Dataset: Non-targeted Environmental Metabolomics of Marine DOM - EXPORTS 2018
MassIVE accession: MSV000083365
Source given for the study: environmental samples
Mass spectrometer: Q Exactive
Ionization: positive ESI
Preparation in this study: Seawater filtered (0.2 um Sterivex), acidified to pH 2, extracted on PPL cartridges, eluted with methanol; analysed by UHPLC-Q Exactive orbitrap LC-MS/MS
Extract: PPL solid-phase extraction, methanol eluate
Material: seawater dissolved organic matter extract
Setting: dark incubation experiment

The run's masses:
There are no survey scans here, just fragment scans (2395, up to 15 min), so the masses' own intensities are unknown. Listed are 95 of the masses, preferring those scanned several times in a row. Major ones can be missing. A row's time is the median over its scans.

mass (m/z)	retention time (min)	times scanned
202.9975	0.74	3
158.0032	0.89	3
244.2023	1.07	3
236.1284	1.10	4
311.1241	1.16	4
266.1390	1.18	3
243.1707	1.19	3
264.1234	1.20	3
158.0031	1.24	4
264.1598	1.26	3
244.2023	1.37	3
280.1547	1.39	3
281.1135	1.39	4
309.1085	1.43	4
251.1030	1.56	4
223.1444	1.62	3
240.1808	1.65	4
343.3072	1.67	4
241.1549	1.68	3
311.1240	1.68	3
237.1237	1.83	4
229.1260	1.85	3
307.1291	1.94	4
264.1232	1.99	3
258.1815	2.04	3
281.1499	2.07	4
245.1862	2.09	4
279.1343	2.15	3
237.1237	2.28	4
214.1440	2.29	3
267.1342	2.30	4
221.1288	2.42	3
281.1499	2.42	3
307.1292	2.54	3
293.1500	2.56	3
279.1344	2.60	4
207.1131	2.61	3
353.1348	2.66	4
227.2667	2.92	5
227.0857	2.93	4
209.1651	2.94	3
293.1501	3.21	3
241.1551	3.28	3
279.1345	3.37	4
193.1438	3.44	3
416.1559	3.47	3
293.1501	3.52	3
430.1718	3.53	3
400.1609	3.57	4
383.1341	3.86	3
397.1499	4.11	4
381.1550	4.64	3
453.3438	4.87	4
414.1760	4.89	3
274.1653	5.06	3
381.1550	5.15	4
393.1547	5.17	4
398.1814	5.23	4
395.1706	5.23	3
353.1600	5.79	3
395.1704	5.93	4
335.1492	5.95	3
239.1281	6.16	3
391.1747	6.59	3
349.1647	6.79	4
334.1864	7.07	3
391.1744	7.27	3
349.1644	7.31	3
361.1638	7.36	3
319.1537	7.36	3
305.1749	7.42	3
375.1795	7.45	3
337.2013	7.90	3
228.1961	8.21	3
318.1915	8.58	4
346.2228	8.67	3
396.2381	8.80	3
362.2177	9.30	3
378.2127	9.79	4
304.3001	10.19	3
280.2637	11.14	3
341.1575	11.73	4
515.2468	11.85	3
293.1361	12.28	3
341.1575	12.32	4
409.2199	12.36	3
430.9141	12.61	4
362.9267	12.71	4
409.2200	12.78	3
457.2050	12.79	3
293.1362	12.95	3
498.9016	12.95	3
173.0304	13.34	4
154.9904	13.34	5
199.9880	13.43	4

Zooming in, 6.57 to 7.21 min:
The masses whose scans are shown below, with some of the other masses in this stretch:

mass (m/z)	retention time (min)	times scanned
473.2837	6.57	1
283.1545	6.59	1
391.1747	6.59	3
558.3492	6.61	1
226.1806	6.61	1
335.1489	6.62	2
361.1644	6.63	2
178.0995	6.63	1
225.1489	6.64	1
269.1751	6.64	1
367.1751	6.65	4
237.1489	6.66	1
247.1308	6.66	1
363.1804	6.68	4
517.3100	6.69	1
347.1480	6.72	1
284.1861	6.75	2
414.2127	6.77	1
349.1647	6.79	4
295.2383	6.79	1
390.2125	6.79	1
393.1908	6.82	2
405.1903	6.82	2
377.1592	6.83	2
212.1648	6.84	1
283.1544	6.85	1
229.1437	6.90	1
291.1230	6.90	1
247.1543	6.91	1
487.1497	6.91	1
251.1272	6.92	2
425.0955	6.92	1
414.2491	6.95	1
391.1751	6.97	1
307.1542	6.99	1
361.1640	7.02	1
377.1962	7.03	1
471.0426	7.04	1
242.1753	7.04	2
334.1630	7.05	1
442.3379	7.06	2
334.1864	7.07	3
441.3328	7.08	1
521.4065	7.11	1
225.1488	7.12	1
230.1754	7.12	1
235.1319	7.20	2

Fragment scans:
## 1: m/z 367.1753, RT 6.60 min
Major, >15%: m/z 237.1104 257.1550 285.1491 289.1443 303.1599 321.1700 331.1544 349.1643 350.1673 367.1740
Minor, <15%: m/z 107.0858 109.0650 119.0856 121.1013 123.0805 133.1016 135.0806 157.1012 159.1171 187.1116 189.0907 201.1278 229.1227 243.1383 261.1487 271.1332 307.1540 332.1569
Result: Best ion formula, uncertain: C19H27O7+. (p = 0.75).
Peak formulas, by exact mass: 367.1740 = C19H27O7+ precursor | 349.1643 = C19H25O6+ | 331.1544 = C19H23O5+ | 321.1700 = C18H25O5+ | 307.1540 = C17H23O5+ | 303.1599 = C18H23O4+ | 289.1443 = C17H21O4+ | 285.1491 = C18H21O3+ | 271.1332 = C17H19O3+ | 261.1487 = C16H21O3+ | 243.1383 = C16H19O2+ | 229.1227 = C15H17O2+ | 201.1278 = C14H17O+ | 189.0907 = C12H13O2+ | 187.1116 = C13H15O+ | 159.1171 = C12H15+ | 157.1012 = C12H13+ | 135.0806 = C9H11O+ | 133.1016 = C10H13+ | 121.1013 = C9H13+ | 119.0856 = C9H11+ | 109.0650 = C7H9O+ | 107.0858 = C8H11+

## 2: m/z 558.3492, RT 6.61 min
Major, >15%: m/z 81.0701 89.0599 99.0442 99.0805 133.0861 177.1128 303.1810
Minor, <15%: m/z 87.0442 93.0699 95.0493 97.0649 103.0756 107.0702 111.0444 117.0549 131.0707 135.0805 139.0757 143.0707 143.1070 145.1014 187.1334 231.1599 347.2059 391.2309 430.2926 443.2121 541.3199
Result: Likely formula C25H48O12 ([M+NH4]+, ion C25H52NO12+). (p = 0.97).
Peak formulas, by exact mass: 303.1810 = C15H27O6+ | 231.1599 = C12H23O4+ | 187.1334 = C10H19O3+ | 177.1128 = C8H17O4+ | 143.1070 = C8H15O2+ | 133.0861 = C6H13O3+ | 131.0707 = C6H11O3+ | 117.0549 = C5H9O3+ | 99.0805 = C6H11O+ | 99.0442 = C5H7O2+ | 97.0649 = C6H9O+ | 95.0493 = C6H7O+ | 89.0599 = C4H9O2+ | 87.0442 = C4H7O2+ | 81.0701 = C6H9+

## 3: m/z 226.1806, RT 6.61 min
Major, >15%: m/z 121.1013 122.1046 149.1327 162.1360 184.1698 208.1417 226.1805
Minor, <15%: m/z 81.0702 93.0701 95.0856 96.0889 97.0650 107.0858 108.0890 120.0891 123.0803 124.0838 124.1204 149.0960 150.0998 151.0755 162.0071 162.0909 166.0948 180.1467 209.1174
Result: Best ion formula, uncertain: C13H24NO2+.

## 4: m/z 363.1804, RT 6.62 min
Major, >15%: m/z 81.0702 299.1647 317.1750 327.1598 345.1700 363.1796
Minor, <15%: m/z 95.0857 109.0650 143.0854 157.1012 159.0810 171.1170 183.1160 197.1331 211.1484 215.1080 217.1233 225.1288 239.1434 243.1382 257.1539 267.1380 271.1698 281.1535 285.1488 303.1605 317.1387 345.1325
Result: Composition C20H27O6+; not identified further. (p = 1.00).
Peak formulas, by exact mass: 363.1796 = C20H27O6+ precursor | 345.1700 = C20H25O5+ | 327.1598 = C20H23O4+ | 317.1750 = C19H25O4+ | 317.1387 = C18H21O5+ | 299.1647 = C19H23O3+ | 285.1488 = C18H21O3+ | 281.1535 = C19H21O2+ | 271.1698 = C18H23O2+ | 267.1380 = C18H19O2+ | 257.1539 = C17H21O2+ | 243.1382 = C16H19O2+ | 239.1434 = C17H19O+ | 217.1233 = C14H17O2+ | 211.1484 = C16H19+ | 197.1331 = C15H17+ | 171.1170 = C13H15+ | 159.0810 = C11H11O+ | 157.1012 = C12H13+ | 143.0854 = C11H11+ | 109.0650 = C7H9O+ | 95.0857 = C7H11+ | 81.0702 = C6H9+

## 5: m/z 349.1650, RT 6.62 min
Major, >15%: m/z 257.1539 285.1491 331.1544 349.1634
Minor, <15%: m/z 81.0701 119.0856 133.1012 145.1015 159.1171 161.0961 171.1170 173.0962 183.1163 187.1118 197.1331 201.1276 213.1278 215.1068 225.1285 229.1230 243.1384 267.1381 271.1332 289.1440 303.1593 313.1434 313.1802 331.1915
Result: Composition C19H25O6+; not identified further. (p = 1.00).
Peak formulas, by exact mass: 349.1634 = C19H25O6+ precursor | 331.1544 = C19H23O5+ | 313.1434 = C19H21O4+ | 303.1593 = C18H23O4+ | 289.1440 = C17H21O4+ | 285.1491 = C18H21O3+ | 271.1332 = C17H19O3+ | 267.1381 = C18H19O2+ | 257.1539 = C17H21O2+ | 243.1384 = C16H19O2+ | 229.1230 = C15H17O2+ | 225.1285 = C16H17O+ | 215.1068 = C14H15O2+ | 213.1278 = C15H17O+ | 201.1276 = C14H17O+ | 197.1331 = C15H17+ | 187.1118 = C13H15O+ | 183.1163 = C14H15+ | 173.0962 = C12H13O+ | 171.1170 = C13H15+ | 161.0961 = C11H13O+ | 159.1171 = C12H15+ | 145.1015 = C11H13+ | 133.1012 = C10H13+ | 119.0856 = C9H11+ | 81.0701 = C6H9+

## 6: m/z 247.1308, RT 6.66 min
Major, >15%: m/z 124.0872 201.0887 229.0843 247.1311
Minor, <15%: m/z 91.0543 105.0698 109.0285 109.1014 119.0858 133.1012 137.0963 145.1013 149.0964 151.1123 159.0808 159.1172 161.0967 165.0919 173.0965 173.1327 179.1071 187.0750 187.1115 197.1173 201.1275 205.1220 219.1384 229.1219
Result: Likely formula C13H20O3 ([M+Na]+, ion C13H20NaO3+). This ion alone may not settle the call. (p = 0.87).
Peak formulas, by exact mass: 247.1311 = C13H20NaO3+ precursor | 205.1220 = C13H17O2+ | 201.0887 = C11H14NaO2+ | 197.1173 = C11H17O3+ | 187.1115 = C13H15O+ | 179.1071 = C11H15O2+ | 173.1327 = C13H17+ | 173.0965 = C12H13O+ | 165.0919 = C10H13O2+ | 161.0967 = C11H13O+ | 159.1172 = C12H15+ | 159.0808 = C11H11O+ | 151.1123 = C10H15O+ | 149.0964 = C10H13O+ | 145.1013 = C11H13+ | 137.0963 = C9H13O+ | 133.1012 = C10H13+ | 119.0858 = C9H11+ | 109.1014 = C8H13+ | 109.0285 = C6H5O2+ | 105.0698 = C8H9+ | 91.0543 = C7H7+

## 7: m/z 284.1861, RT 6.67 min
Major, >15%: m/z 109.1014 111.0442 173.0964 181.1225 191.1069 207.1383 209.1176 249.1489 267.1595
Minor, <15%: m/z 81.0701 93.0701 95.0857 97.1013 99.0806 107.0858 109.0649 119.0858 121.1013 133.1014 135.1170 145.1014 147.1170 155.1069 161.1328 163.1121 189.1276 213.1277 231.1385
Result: Likely formula C15H22O4 ([M+NH4]+, ion C15H26NO4+). (p = 1.00).
Peak formulas, by exact mass: 267.1595 = C15H23O4+ | 249.1489 = C15H21O3+ | 231.1385 = C15H19O2+ | 213.1277 = C15H17O+ | 209.1176 = C12H17O3+ | 207.1383 = C13H19O2+ | 191.1069 = C12H15O2+ | 189.1276 = C13H17O+ | 181.1225 = C11H17O2+ | 173.0964 = C12H13O+ | 163.1121 = C11H15O+ | 161.1328 = C12H17+ | 155.1069 = C9H15O2+ | 147.1170 = C11H15+ | 145.1014 = C11H13+ | 135.1170 = C10H15+ | 133.1014 = C10H13+ | 121.1013 = C9H13+ | 119.0858 = C9H11+ | 111.0442 = C6H7O2+ | 109.1014 = C8H13+ | 109.0649 = C7H9O+ | 99.0806 = C6H11O+ | 97.1013 = C7H13+ | 95.0857 = C7H11+ | 93.0701 = C7H9+ | 81.0701 = C6H9+

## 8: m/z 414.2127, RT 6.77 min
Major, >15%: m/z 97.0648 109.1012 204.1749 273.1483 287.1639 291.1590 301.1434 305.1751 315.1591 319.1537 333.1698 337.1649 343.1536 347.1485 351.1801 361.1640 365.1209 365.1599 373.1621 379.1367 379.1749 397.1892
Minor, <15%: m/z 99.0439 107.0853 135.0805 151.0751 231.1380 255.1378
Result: Composition C20H32NO8+; not identified further. (p = 1.00).
Peak formulas, by exact mass: 379.1749 = C20H27O7+ | 365.1599 = C19H25O7+ | 361.1640 = C20H25O6+ | 351.1801 = C19H27O6+ | 347.1485 = C19H23O6+ | 343.1536 = C20H23O5+ | 337.1649 = C18H25O6+ | 333.1698 = C19H25O5+ | 319.1537 = C18H23O5+ | 315.1591 = C19H23O4+ | 305.1751 = C18H25O4+ | 301.1434 = C18H21O4+ | 291.1590 = C17H23O4+ | 287.1639 = C18H23O3+ | 273.1483 = C17H21O3+ | 255.1378 = C17H19O2+ | 231.1380 = C15H19O2+ | 204.1749 = C14H22N+ | 151.0751 = C9H11O2+ | 135.0805 = C9H11O+ | 109.1012 = C8H13+ | 107.0853 = C8H11+ | 99.0439 = C5H7O2+ | 97.0648 = C6H9O+

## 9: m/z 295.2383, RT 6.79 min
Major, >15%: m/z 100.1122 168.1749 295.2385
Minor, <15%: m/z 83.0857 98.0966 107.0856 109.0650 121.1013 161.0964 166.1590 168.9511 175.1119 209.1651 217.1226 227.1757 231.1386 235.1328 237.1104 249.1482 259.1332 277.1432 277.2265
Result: Composition C17H31N2O2+; not identified further. (p = 0.97).
Peak formulas, by exact mass: 295.2385 = C17H31N2O2+ precursor | 227.1757 = C12H23N2O2+ | 168.1749 = C11H22N+ | 100.1122 = C6H14N+

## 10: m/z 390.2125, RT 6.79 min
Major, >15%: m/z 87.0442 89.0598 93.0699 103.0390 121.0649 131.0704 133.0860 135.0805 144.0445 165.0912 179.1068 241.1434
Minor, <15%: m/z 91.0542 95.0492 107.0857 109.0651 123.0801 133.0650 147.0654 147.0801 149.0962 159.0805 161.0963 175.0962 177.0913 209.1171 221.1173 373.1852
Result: Composition C18H32NO8+; not identified further. (p = 1.00).
Peak formulas, by exact mass: 373.1852 = C18H29O8+ | 241.1434 = C13H21O4+ | 209.1171 = C12H17O3+ | 179.1068 = C11H15O2+ | 177.0913 = C11H13O2+ | 175.0962 = C8H15O4+ | 165.0912 = C10H13O2+ | 161.0963 = C11H13O+ | 159.0805 = C11H11O+ | 149.0962 = C10H13O+ | 147.0801 = C10H11O+ | 147.0654 = C6H11O4+ | 135.0805 = C9H11O+ | 133.0860 = C6H13O3+ | 133.0650 = C9H9O+ | 131.0704 = C6H11O3+ | 121.0649 = C8H9O+ | 109.0651 = C7H9O+ | 107.0857 = C8H11+ | 103.0390 = C4H7O3+ | 95.0492 = C6H7O+ | 93.0699 = C7H9+ | 91.0542 = C7H7+ | 89.0598 = C4H9O2+ | 87.0442 = C4H7O2+

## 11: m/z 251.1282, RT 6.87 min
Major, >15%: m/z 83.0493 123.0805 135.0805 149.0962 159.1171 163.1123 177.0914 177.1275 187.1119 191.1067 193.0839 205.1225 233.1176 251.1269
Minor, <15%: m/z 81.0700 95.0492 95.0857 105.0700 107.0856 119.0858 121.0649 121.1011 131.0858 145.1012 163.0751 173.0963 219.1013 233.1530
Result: Composition C14H19O4+; not identified further. (p = 1.00).
Peak formulas, by exact mass: 251.1269 = C14H19O4+ precursor | 233.1176 = C14H17O3+ | 219.1013 = C13H15O3+ | 205.1225 = C13H17O2+ | 191.1067 = C12H15O2+ | 187.1119 = C13H15O+ | 177.1275 = C12H17O+ | 177.0914 = C11H13O2+ | 173.0963 = C12H13O+ | 163.1123 = C11H15O+ | 163.0751 = C10H11O2+ | 159.1171 = C12H15+ | 149.0962 = C10H13O+ | 145.1012 = C11H13+ | 135.0805 = C9H11O+ | 131.0858 = C10H11+ | 121.1011 = C9H13+ | 121.0649 = C8H9O+ | 119.0858 = C9H11+ | 107.0856 = C8H11+ | 105.0700 = C8H9+ | 95.0857 = C7H11+ | 95.0492 = C6H7O+ | 83.0493 = C5H7O+ | 81.0700 = C6H9+

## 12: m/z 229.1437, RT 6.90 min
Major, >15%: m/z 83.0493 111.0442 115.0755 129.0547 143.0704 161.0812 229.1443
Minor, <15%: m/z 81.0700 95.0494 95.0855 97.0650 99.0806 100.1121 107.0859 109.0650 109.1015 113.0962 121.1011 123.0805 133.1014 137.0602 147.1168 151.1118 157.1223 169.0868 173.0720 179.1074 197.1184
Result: Composition C12H21O4+; not identified further. (p = 0.99).
Peak formulas, by exact mass: 229.1443 = C12H21O4+ precursor | 197.1184 = C11H17O3+ | 179.1074 = C11H15O2+ | 169.0868 = C9H13O3+ | 161.0812 = C7H13O4+ | 157.1223 = C9H17O2+ | 151.1118 = C10H15O+ | 147.1168 = C11H15+ | 143.0704 = C7H11O3+ | 133.1014 = C10H13+ | 129.0547 = C6H9O3+ | 121.1011 = C9H13+ | 115.0755 = C6H11O2+ | 113.0962 = C7H13O+ | 111.0442 = C6H7O2+ | 109.1015 = C8H13+ | 109.0650 = C7H9O+ | 107.0859 = C8H11+ | 99.0806 = C6H11O+ | 97.0650 = C6H9O+ | 95.0855 = C7H11+ | 95.0494 = C6H7O+ | 83.0493 = C5H7O+ | 81.0700 = C6H9+

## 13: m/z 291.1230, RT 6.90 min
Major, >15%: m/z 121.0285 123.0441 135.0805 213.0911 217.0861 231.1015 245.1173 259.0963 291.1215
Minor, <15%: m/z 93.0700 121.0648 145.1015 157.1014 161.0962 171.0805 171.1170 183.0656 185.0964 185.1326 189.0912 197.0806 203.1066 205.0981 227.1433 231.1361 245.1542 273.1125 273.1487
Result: Likely formula C16H18O5 ([M+H]+, ion C16H19O5+). (p = 0.85).
Peak formulas, by exact mass: 291.1215 = C16H19O5+ precursor | 273.1125 = C16H17O4+ | 259.0963 = C15H15O4+ | 245.1173 = C15H17O3+ | 231.1015 = C14H15O3+ | 217.0861 = C13H13O3+ | 213.0911 = C14H13O2+ | 203.1066 = C13H15O2+ | 197.0806 = C10H13O4+ | 189.0912 = C12H13O2+ | 185.1326 = C14H17+ | 185.0964 = C13H13O+ | 183.0656 = C9H11O4+ | 171.1170 = C13H15+ | 171.0805 = C12H11O+ | 161.0962 = C11H13O+ | 157.1014 = C12H13+ | 145.1015 = C11H13+ | 135.0805 = C9H11O+ | 123.0441 = C7H7O2+ | 121.0648 = C8H9O+ | 121.0285 = C7H5O2+ | 93.0700 = C7H9+

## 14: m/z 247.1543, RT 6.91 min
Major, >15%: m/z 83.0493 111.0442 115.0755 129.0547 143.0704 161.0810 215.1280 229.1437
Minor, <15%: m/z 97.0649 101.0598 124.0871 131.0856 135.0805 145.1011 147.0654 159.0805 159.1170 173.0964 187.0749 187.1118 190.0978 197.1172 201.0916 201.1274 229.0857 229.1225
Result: Likely formula C12H22O5 ([M+H]+, ion C12H23O5+). (p = 0.99).
Peak formulas, by exact mass: 229.1437 = C12H21O4+ | 215.1280 = C11H19O4+ | 161.0810 = C7H13O4+ | 147.0654 = C6H11O4+ | 143.0704 = C7H11O3+ | 129.0547 = C6H9O3+ | 115.0755 = C6H11O2+ | 111.0442 = C6H7O2+ | 101.0598 = C5H9O2+ | 97.0649 = C6H9O+ | 83.0493 = C5H7O+

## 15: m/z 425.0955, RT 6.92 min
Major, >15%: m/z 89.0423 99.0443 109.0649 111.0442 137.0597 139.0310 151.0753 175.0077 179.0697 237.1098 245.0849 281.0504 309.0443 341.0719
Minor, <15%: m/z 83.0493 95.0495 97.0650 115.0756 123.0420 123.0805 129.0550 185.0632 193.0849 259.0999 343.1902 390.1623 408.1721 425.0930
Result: Best ion formula, uncertain: C18H27Cl2O5S+. (p = 0.53).
Peak formulas, by exact mass: 425.0930 = C18H27Cl2O5S+ precursor | 341.0719 = C17H19Cl2O3+ | 309.0443 = C16H15Cl2O2+ | 281.0504 = C15H15Cl2O+ | 259.0999 = C12H19O4S+ | 245.0849 = C11H17O4S+ | 185.0632 = C9H13O2S+ | 179.0697 = C10H11O3+ | 175.0077 = C8H9Cl2+ | 151.0753 = C9H11O2+ | 139.0310 = C8H8Cl+ | 137.0597 = C8H9O2+ | 129.0550 = C6H9O3+ | 115.0756 = C6H11O2+ | 111.0442 = C6H7O2+ | 109.0649 = C7H9O+ | 99.0443 = C5H7O2+ | 97.0650 = C6H9O+ | 95.0495 = C6H7O+ | 89.0423 = C4H9S+ | 83.0493 = C5H7O+

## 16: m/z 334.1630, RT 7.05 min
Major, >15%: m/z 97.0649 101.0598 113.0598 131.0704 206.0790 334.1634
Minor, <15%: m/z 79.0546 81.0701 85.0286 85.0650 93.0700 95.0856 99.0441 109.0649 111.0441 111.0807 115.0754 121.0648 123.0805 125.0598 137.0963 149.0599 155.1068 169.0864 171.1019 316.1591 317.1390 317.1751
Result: Composition C16H25NNaO5+; not identified further. This ion alone may not settle the call. (p = 0.94).
Peak formulas, by exact mass: 334.1634 = C16H25NNaO5+ precursor | 206.0790 = C9H13NNaO3+ | 171.1019 = C9H15O3+ | 169.0864 = C9H13O3+ | 155.1068 = C9H15O2+ | 149.0599 = C9H9O2+ | 137.0963 = C9H13O+ | 131.0704 = C6H11O3+ | 125.0598 = C7H9O2+ | 121.0648 = C8H9O+ | 115.0754 = C6H11O2+ | 113.0598 = C6H9O2+ | 111.0807 = C7H11O+ | 111.0441 = C6H7O2+ | 109.0649 = C7H9O+ | 101.0598 = C5H9O2+ | 99.0441 = C5H7O2+ | 97.0649 = C6H9O+ | 95.0856 = C7H11+ | 93.0700 = C7H9+ | 85.0650 = C5H9O+ | 85.0286 = C4H5O2+ | 81.0701 = C6H9+ | 79.0546 = C6H7+

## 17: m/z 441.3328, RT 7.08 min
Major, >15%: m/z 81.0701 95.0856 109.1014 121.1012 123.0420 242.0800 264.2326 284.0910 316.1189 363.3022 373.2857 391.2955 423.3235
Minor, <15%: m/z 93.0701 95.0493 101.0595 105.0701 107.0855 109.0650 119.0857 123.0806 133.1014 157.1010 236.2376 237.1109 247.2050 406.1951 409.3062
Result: Best ion formula, uncertain: C24H45N2O5+. (p = 0.54).
Peak formulas, by exact mass: 409.3062 = C23H41N2O4+ | 391.2955 = C23H39N2O3+ | 373.2857 = C23H37N2O2+ | 264.2326 = C17H30NO+ | 247.2050 = C17H27O+ | 236.2376 = C16H30N+ | 157.1010 = C12H13+ | 133.1014 = C10H13+ | 121.1012 = C9H13+ | 119.0857 = C9H11+ | 109.1014 = C8H13+ | 109.0650 = C7H9O+ | 107.0855 = C8H11+ | 105.0701 = C8H9+ | 101.0595 = C5H9O2+ | 95.0856 = C7H11+ | 95.0493 = C6H7O+ | 93.0701 = C7H9+ | 81.0701 = C6H9+

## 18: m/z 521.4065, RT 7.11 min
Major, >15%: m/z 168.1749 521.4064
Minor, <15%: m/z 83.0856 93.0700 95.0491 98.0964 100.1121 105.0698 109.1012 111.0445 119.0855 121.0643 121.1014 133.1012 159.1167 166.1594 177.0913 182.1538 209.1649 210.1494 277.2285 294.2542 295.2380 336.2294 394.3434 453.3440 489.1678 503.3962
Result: Likely formula C29H52N4O4 ([M+H]+, ion C29H53N4O4+). (p = 0.86).
Peak formulas, by exact mass: 521.4064 = C29H53N4O4+ precursor | 503.3962 = C29H51N4O3+ | 453.3440 = C24H45N4O4+ | 394.3434 = C23H44N3O2+ | 336.2294 = C18H30N3O3+ | 295.2380 = C17H31N2O2+ | 294.2542 = C17H32N3O+ | 277.2285 = C17H29N2O+ | 210.1494 = C12H20NO2+ | 209.1649 = C12H21N2O+ | 182.1538 = C11H20NO+ | 168.1749 = C11H22N+ | 166.1594 = C11H20N+ | 133.1012 = C10H13+ | 121.1014 = C9H13+ | 121.0643 = C8H9O+ | 119.0855 = C9H11+ | 111.0445 = C6H7O2+ | 109.1012 = C8H13+ | 105.0698 = C8H9+ | 100.1121 = C6H14N+ | 98.0964 = C6H12N+ | 83.0856 = C6H11+

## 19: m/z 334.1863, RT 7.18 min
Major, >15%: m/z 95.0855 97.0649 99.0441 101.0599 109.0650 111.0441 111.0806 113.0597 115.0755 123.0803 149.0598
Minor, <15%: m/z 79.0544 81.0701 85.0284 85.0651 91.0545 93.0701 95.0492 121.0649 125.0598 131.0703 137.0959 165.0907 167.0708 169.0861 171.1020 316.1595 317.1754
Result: Likely formula C15H24O7 ([M+NH4]+, ion C15H28NO7+). (p = 0.88).
Peak formulas, by exact mass: 171.1020 = C9H15O3+ | 169.0861 = C9H13O3+ | 167.0708 = C9H11O3+ | 165.0907 = C10H13O2+ | 149.0598 = C9H9O2+ | 137.0959 = C9H13O+ | 131.0703 = C6H11O3+ | 125.0598 = C7H9O2+ | 121.0649 = C8H9O+ | 115.0755 = C6H11O2+ | 113.0597 = C6H9O2+ | 111.0806 = C7H11O+ | 111.0441 = C6H7O2+ | 109.0650 = C7H9O+ | 101.0599 = C5H9O2+ | 99.0441 = C5H7O2+ | 97.0649 = C6H9O+ | 95.0855 = C7H11+ | 95.0492 = C6H7O+ | 93.0701 = C7H9+ | 91.0545 = C7H7+ | 85.0651 = C5H9O+ | 85.0284 = C4H5O2+ | 81.0701 = C6H9+ | 79.0544 = C6H7+
Candidates for C15H24O7 [M+NH4]+, with the chance of each: CC1(C)OCC(C2OC(C)(C)OC2C2OC(C)(C)OC2=O)O1 (0.11) | other (0.89)

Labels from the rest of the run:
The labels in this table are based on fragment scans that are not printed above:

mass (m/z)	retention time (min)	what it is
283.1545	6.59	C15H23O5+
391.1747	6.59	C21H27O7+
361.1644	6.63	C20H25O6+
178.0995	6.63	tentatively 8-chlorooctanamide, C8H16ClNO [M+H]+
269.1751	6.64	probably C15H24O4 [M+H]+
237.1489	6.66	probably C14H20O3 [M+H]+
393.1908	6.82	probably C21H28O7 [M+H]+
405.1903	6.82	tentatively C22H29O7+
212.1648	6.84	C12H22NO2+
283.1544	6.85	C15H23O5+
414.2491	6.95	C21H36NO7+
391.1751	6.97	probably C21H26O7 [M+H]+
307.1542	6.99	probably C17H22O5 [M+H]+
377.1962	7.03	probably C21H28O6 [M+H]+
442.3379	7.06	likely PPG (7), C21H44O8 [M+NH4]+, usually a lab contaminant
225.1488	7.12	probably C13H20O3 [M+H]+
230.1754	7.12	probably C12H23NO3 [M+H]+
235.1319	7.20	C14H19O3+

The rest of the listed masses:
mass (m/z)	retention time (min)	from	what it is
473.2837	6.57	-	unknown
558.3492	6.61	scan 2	probably C25H48O12 [M+NH4]+
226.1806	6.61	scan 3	tentatively C13H24NO2+
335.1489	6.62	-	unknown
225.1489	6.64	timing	probably [M+H]+ of the molecule that gives 247.1308 (C13H20O3)
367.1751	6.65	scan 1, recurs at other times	tentatively C19H27O7+ (perhaps background, or a peak's tail)
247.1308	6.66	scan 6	probably C13H20O3 [M+Na]+
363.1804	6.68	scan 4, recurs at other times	C20H27O6+ (perhaps background, or a peak's tail)
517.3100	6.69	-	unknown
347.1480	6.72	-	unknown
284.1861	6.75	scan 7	probably C15H22O4 [M+NH4]+
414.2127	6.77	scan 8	C20H32NO8+
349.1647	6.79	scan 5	C19H25O6+
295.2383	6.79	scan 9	C17H31N2O2+
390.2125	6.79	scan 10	C18H32NO8+, in a PEG-type series, so probably a contaminant
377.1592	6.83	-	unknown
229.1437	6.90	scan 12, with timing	probably [M+H-H2O]+ of the molecule that gives 247.1543 (C12H22O5)
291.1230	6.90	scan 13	probably C16H18O5 [M+H]+
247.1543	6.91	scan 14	probably C12H22O5 [M+H]+
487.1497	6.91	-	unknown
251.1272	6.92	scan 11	C14H19O4+
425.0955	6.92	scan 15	tentatively C18H27Cl2O5S+
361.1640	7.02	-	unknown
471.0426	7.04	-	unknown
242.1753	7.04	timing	probably [M+NH4]+ of the molecule that gives 225.1488 (C13H20O3)
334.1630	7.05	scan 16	probably C16H25NNaO5+
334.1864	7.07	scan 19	probably C15H24O7 [M+NH4]+
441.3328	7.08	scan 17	tentatively C24H45N2O5+
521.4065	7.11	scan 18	probably C29H52N4O4 [M+H]+

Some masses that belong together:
- At 6.66 min, 2 masses probably come from one molecule, C13H20O3: 247.1308 [M+Na]+ and 225.1489 [M+H]+.
- At 6.91 min, 2 masses probably come from one molecule, C12H22O5: 247.1543 [M+H]+ and 229.1437 [M+H-H2O]+.
- At 7.12 min, 2 masses probably come from one molecule, C13H20O3: 225.1488 [M+H]+ and 242.1753 [M+NH4]+.